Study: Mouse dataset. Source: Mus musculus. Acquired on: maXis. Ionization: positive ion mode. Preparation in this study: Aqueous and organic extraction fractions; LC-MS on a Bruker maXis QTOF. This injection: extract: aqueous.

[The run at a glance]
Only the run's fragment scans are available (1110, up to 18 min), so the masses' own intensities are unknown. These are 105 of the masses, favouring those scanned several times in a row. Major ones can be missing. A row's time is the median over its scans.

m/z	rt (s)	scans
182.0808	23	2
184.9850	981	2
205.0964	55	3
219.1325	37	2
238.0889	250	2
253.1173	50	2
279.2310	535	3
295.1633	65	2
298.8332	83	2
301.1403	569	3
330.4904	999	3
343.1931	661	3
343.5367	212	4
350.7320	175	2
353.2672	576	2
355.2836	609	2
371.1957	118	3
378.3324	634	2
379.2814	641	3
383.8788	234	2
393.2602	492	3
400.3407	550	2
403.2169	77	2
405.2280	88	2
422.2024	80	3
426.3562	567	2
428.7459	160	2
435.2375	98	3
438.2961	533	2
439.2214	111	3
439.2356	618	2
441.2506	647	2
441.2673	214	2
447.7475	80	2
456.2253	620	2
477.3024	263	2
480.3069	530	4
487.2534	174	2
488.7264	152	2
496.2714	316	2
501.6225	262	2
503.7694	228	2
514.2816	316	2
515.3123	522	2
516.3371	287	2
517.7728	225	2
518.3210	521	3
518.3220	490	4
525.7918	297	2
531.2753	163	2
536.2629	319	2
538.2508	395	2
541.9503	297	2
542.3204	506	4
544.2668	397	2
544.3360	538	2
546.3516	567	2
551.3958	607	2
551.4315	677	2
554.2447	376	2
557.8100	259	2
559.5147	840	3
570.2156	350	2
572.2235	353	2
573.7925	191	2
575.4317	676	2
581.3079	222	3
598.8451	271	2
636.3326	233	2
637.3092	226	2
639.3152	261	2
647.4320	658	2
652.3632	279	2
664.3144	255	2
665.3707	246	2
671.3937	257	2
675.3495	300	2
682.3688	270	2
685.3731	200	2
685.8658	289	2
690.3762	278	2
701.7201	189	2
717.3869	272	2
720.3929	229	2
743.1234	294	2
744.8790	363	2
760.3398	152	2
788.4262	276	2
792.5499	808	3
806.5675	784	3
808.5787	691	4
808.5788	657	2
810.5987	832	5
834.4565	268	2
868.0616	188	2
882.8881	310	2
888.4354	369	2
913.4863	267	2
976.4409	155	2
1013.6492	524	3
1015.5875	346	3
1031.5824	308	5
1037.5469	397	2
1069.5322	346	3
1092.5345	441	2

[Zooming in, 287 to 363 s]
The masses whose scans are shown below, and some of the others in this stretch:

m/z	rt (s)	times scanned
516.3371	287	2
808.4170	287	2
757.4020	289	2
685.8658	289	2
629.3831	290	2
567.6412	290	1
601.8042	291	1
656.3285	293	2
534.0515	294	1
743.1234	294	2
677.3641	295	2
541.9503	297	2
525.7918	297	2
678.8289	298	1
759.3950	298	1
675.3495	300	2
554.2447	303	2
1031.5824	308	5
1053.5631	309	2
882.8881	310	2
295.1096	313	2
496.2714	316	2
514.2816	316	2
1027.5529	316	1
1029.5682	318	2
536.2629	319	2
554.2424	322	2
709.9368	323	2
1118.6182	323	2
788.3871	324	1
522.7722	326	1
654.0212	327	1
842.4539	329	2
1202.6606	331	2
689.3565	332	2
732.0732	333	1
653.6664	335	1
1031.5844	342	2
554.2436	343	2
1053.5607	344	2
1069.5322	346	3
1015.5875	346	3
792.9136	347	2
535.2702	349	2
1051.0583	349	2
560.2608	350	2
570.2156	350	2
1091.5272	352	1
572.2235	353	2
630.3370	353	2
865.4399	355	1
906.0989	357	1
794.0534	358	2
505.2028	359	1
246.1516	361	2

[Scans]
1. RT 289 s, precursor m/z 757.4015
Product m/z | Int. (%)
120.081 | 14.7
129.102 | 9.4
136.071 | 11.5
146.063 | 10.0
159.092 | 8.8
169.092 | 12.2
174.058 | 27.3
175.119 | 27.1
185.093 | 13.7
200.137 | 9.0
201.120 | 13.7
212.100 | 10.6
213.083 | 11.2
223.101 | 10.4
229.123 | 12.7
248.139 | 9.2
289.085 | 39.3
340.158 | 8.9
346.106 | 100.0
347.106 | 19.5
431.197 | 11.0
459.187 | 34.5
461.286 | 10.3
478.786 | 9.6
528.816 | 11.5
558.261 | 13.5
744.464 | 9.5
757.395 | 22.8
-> No annotation.

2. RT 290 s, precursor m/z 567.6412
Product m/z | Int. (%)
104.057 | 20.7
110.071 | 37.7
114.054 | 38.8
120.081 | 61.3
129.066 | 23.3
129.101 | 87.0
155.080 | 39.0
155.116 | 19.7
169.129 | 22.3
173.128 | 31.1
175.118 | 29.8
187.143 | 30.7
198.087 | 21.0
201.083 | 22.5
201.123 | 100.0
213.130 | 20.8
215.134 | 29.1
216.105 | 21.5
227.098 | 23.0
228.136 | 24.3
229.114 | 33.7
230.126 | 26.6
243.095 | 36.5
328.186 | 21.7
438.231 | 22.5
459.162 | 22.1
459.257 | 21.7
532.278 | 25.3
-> Low-mass fragments fit 114.054 C5H8NO2+.

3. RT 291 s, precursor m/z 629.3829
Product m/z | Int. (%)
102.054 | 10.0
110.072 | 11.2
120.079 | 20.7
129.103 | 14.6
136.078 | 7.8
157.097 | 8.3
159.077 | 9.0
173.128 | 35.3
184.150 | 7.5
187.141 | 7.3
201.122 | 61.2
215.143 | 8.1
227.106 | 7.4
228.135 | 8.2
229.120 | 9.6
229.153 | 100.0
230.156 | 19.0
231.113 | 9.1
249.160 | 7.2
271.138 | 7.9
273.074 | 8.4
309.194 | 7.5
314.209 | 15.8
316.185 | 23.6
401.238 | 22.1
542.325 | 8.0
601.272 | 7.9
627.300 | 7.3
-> Ion formula probably C29H53N6O9+. A better scan would help confirm this. Estimated probability 0.72.
Fragment ions:
401.238: C18H33N4O6+
316.185: C14H26N3O5+
314.209: C20H28NO2+
309.194: C20H25N2O+
249.160: C14H21N2O2+
231.113: C13H15N2O2+
229.153: C11H21N2O3+
227.106: C15H15O2+
215.143: C15H19O+
201.122: C9H17N2O3+
173.128: C8H17N2O2+
159.077: C6H11N2O3+
157.097: C7H13N2O2+
102.054: C4H8NO2+

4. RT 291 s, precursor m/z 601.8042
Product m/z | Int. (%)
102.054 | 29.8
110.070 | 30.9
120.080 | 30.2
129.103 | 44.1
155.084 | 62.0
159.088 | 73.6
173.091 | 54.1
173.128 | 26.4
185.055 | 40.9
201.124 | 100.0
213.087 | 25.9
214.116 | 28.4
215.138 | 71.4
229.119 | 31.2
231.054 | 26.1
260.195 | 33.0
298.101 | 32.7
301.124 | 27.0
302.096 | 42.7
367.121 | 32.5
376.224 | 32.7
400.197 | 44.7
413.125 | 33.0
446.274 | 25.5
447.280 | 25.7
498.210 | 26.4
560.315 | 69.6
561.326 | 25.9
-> Low-mass fragments fit 173.091 C7H13N2O3+, 110.070 C5H8N3+, 102.054 C4H8NO2+. Commonly read as 110.070 (histidine immonium), though other structures fit.

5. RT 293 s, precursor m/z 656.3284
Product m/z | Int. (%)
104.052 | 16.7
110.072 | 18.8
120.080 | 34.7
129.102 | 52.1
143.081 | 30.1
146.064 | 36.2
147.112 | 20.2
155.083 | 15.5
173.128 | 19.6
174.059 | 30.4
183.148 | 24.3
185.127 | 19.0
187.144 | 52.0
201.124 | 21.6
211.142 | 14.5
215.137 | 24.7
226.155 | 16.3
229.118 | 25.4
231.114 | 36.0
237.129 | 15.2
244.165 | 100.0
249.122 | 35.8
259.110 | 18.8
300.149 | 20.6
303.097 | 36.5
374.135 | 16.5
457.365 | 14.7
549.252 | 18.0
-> Low-mass fragments fit 147.112 C6H15N2O2+.

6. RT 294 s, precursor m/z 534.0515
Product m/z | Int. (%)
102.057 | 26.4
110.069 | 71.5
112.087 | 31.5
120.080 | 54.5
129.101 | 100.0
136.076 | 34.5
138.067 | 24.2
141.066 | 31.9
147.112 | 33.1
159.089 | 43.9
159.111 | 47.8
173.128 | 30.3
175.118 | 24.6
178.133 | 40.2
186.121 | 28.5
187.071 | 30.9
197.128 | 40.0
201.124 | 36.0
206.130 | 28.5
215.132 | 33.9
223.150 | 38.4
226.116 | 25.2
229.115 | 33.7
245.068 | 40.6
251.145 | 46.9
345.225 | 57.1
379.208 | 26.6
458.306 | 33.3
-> Low-mass fragments fit 147.112 C6H15N2O2+, 136.076 C8H10NO+. Commonly read as 136.076 (tyrosine immonium), though other structures fit.

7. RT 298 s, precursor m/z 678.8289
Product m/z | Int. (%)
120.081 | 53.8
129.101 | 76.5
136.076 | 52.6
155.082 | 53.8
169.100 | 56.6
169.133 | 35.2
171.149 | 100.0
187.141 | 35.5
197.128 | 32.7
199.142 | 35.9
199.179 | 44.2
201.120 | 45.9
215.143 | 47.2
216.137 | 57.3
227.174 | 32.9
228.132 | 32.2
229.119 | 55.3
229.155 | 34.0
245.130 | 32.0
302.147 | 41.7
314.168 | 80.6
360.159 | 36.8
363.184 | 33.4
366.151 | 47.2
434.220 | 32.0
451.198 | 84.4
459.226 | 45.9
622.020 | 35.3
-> Low-mass fragments fit 171.149 C9H19N2O+, 169.133 C9H17N2O+, 136.076 C8H10NO+. Commonly read as 136.076 (tyrosine immonium), though other structures fit.

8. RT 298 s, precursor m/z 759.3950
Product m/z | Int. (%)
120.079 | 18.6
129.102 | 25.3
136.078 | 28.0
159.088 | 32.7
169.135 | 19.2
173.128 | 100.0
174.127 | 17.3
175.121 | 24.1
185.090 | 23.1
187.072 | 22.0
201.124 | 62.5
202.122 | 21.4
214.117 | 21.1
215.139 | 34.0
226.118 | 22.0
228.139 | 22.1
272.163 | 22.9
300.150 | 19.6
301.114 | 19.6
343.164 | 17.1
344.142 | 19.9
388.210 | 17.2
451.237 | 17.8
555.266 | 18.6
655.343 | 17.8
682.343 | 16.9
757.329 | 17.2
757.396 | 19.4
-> Ion formula probably C31H55N10O12+. This spectrum alone may not be enough to confirm it. Estimated probability 0.64.
Fragment ions:
272.163: C17H22NO2+
226.118: C10H16N3O3+
215.139: C10H19N2O3+
214.117: C9H16N3O3+
202.122: C13H16NO+
201.124: C12H15N3+•
174.127: C12H16N+
173.128: C8H17N2O2+
159.088: C5H11N4O2+

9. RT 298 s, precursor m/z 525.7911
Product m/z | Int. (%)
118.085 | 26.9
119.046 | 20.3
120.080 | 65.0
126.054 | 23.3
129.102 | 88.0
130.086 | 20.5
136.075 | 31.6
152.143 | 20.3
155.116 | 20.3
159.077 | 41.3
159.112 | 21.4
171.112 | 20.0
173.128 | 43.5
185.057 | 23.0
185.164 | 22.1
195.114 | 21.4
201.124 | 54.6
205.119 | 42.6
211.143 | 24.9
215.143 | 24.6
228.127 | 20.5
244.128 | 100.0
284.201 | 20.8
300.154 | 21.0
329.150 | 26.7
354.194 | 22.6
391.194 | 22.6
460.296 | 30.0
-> Low-mass fragments fit 152.143 C10H18N+.

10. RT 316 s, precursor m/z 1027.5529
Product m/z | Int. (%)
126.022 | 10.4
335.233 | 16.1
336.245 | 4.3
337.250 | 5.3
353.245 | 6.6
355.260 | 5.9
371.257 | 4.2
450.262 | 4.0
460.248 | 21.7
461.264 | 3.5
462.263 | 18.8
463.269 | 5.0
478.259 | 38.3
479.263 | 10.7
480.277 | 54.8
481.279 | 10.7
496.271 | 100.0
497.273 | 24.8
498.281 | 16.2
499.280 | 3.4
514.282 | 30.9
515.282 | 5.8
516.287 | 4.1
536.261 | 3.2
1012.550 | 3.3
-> Composition C52H87N2O14S2+; not identified further. Another ion of the same compound would help confirm this. Estimated probability 0.93.
Fragment ions:
371.257: C24H35O3+
355.260: C24H35O2+
126.022: C2H8NO3S+

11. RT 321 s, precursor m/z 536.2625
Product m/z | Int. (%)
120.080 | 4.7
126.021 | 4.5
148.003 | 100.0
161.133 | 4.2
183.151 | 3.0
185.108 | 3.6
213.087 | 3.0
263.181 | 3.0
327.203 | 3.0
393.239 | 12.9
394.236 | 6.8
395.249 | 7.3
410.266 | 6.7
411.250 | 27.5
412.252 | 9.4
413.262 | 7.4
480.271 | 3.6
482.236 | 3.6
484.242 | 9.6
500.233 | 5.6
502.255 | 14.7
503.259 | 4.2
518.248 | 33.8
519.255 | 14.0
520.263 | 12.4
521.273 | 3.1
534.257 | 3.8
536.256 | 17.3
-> [M+Na]+ of C26H43NO7S; a weak lead is CC(CCC(=O)NCCS(=O)(=O)O)C1CCC2C3C(O)CC4CC(O)CCC4(C)C3CC(=O)C12C or something close to it. Estimated probability 0.59.
Fragment ions:
413.262: C24H38NaO4+ (C2H5NO3S lost)
161.133: C12H17+
126.021: C2H8NO3S+

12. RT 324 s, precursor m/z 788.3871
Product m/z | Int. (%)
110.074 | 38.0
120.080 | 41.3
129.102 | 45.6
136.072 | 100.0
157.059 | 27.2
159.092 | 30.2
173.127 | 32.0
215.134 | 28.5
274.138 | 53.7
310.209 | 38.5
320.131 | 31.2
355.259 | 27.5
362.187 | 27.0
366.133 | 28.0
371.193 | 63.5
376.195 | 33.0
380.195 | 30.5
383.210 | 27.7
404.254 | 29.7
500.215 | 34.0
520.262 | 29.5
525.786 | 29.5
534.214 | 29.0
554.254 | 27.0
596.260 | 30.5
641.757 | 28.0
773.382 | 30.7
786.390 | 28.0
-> Low-mass fragments fit 157.059 C6H9N2O3+.

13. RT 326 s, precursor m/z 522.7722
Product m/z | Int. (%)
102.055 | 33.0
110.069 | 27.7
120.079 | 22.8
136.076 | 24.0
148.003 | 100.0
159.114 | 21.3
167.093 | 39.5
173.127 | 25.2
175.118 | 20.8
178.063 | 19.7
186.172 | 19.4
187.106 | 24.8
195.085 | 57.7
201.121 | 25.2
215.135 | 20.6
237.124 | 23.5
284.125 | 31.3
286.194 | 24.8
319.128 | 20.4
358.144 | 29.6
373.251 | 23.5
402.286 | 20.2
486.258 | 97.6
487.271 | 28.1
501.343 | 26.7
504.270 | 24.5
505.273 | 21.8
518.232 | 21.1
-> Low-mass fragments fit 136.076 C8H10NO+, 102.055 C4H8NO2+. Commonly read as 136.076 (tyrosine immonium), though other structures fit.

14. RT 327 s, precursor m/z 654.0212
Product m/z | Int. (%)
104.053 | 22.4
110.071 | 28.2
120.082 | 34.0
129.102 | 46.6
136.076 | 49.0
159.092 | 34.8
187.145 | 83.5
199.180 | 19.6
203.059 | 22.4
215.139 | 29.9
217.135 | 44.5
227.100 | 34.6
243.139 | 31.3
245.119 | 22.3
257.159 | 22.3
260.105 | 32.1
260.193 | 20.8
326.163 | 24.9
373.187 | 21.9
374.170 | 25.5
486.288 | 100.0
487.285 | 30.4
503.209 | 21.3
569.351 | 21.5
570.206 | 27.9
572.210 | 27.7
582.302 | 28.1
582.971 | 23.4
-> Low-mass fragments fit 136.076 C8H10NO+. Commonly read as 136.076 (tyrosine immonium), though other structures fit.

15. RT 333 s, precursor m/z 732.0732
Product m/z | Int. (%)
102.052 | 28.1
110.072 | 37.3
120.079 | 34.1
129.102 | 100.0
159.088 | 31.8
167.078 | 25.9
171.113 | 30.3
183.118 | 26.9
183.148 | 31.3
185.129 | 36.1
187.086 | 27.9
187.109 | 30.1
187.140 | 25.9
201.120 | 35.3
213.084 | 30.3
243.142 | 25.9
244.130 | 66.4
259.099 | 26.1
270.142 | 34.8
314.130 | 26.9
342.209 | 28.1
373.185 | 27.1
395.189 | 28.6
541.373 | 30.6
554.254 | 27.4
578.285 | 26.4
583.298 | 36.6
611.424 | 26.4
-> Not annotated.

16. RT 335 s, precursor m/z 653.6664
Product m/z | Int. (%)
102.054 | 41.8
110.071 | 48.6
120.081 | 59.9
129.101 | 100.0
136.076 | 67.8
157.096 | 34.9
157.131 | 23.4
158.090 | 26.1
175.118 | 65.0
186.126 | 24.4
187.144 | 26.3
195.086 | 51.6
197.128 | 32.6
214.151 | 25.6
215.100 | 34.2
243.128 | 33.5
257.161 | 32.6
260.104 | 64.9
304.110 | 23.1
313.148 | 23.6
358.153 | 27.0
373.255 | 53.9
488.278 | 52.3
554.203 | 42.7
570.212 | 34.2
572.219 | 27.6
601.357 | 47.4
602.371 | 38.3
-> Low-mass fragments fit 136.076 C8H10NO+, 102.054 C4H8NO2+. Commonly read as 136.076 (tyrosine immonium), though other structures fit.

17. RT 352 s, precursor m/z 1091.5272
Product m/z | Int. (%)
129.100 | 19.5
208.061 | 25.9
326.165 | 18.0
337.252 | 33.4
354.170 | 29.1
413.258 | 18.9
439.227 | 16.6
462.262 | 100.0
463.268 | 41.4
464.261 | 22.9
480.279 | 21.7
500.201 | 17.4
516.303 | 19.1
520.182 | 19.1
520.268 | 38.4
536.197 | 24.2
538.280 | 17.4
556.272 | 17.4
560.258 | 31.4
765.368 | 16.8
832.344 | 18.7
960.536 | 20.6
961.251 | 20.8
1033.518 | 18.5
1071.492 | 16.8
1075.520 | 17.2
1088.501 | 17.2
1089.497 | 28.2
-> Ion formula probably C52H89KN2NaO14S2+. Another ion of the same compound would help confirm this. Estimated probability 0.82.

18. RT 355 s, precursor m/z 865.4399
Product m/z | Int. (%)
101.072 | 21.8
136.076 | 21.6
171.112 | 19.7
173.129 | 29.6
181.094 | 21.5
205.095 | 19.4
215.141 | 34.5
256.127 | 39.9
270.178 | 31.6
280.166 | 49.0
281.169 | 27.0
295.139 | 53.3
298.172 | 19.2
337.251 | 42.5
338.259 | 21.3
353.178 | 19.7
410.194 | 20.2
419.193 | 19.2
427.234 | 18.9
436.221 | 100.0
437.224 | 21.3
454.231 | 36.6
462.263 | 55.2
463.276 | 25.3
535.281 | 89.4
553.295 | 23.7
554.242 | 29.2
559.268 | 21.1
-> Low-mass fragments fit 136.076 C8H10NO+. Commonly read as 136.076 (tyrosine immonium), though other structures fit.

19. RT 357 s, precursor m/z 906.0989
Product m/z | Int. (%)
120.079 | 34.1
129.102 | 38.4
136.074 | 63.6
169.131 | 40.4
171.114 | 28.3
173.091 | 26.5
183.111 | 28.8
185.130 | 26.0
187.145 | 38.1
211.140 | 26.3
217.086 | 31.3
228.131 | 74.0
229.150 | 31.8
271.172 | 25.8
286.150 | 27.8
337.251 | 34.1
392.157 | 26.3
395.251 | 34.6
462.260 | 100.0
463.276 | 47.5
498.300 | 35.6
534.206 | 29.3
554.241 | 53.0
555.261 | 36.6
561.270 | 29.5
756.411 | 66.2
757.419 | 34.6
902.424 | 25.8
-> Low-mass fragments fit 173.091 C7H13N2O3+.

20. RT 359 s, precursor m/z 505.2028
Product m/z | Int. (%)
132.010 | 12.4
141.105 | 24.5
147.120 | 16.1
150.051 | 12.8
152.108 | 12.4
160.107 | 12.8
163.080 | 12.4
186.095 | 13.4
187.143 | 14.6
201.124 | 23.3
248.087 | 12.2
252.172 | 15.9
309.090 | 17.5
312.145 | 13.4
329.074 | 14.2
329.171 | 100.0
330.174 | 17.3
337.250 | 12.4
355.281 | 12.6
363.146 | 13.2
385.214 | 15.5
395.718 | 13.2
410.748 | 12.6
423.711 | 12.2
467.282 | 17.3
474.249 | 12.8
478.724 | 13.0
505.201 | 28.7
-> Ion formula probably C24H34NaO10+. Much of the strong signal is not assigned to this ion.

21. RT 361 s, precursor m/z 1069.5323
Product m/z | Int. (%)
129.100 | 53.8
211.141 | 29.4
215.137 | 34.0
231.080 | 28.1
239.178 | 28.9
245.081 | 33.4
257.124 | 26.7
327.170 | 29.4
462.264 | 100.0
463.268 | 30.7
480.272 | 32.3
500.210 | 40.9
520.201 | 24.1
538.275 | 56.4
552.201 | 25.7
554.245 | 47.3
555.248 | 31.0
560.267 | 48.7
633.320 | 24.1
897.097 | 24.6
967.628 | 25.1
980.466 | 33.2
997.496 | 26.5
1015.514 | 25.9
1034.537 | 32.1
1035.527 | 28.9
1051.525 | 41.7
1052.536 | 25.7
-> Losses from the precursor: H2O to 1051.525.

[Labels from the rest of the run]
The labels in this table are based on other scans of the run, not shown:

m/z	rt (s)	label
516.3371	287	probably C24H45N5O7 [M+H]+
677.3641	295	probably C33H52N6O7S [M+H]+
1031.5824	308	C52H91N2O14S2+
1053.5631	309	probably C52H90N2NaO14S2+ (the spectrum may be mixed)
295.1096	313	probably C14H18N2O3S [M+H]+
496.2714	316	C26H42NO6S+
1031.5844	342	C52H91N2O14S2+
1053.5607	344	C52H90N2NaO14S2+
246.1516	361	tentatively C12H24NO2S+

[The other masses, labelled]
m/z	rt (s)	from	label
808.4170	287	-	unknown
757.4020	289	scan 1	unknown
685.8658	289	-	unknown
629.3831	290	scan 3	tentatively C29H53N6O9+
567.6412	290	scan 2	unknown
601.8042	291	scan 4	unknown
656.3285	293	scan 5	unknown
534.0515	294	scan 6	unknown
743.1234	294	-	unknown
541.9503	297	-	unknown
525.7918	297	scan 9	unknown
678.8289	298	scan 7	unknown
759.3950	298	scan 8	tentatively C31H55N10O12+
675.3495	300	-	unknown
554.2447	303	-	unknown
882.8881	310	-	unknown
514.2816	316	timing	probably [M+H]+ of the molecule that gives 536.2629 (C26H43NO7S)
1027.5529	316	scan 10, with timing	probably [2M+H]+ of the molecule that gives 536.2629 (C26H43NO7S)
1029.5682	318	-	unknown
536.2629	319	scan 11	tentatively CC(CCC(=O)NCCS(=O)(=O)O)C1CCC2C3C(O)CC4CC(O)CCC4(C)C3CC(=O)C12C or an isomer, C26H43NO7S [M+Na]+
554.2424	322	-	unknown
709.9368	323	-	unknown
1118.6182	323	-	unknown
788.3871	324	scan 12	unknown
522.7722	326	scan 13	unknown
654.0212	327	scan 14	unknown
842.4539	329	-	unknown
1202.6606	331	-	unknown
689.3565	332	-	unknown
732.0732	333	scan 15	unknown
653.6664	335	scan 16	unknown
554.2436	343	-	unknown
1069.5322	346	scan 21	unknown
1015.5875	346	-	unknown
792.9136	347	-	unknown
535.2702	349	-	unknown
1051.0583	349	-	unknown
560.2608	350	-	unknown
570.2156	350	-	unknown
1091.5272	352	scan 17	tentatively C52H89KN2NaO14S2+
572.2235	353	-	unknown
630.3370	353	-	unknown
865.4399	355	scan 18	unknown
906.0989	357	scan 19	unknown
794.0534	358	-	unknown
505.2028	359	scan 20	tentatively C24H34NaO10+ (the spectrum may be mixed)

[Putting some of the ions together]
- At 319 s, 3 masses probably come from one molecule, tentatively CC(CCC(=O)NCCS(=O)(=O)O)C1CCC2C3C(O)CC4CC(O)CCC4(C)C3CC(=O)C12C or an isomer (C26H43NO7S): 536.2629 [M+Na]+, 514.2816 [M+H]+ and 1027.5529 [2M+H]+.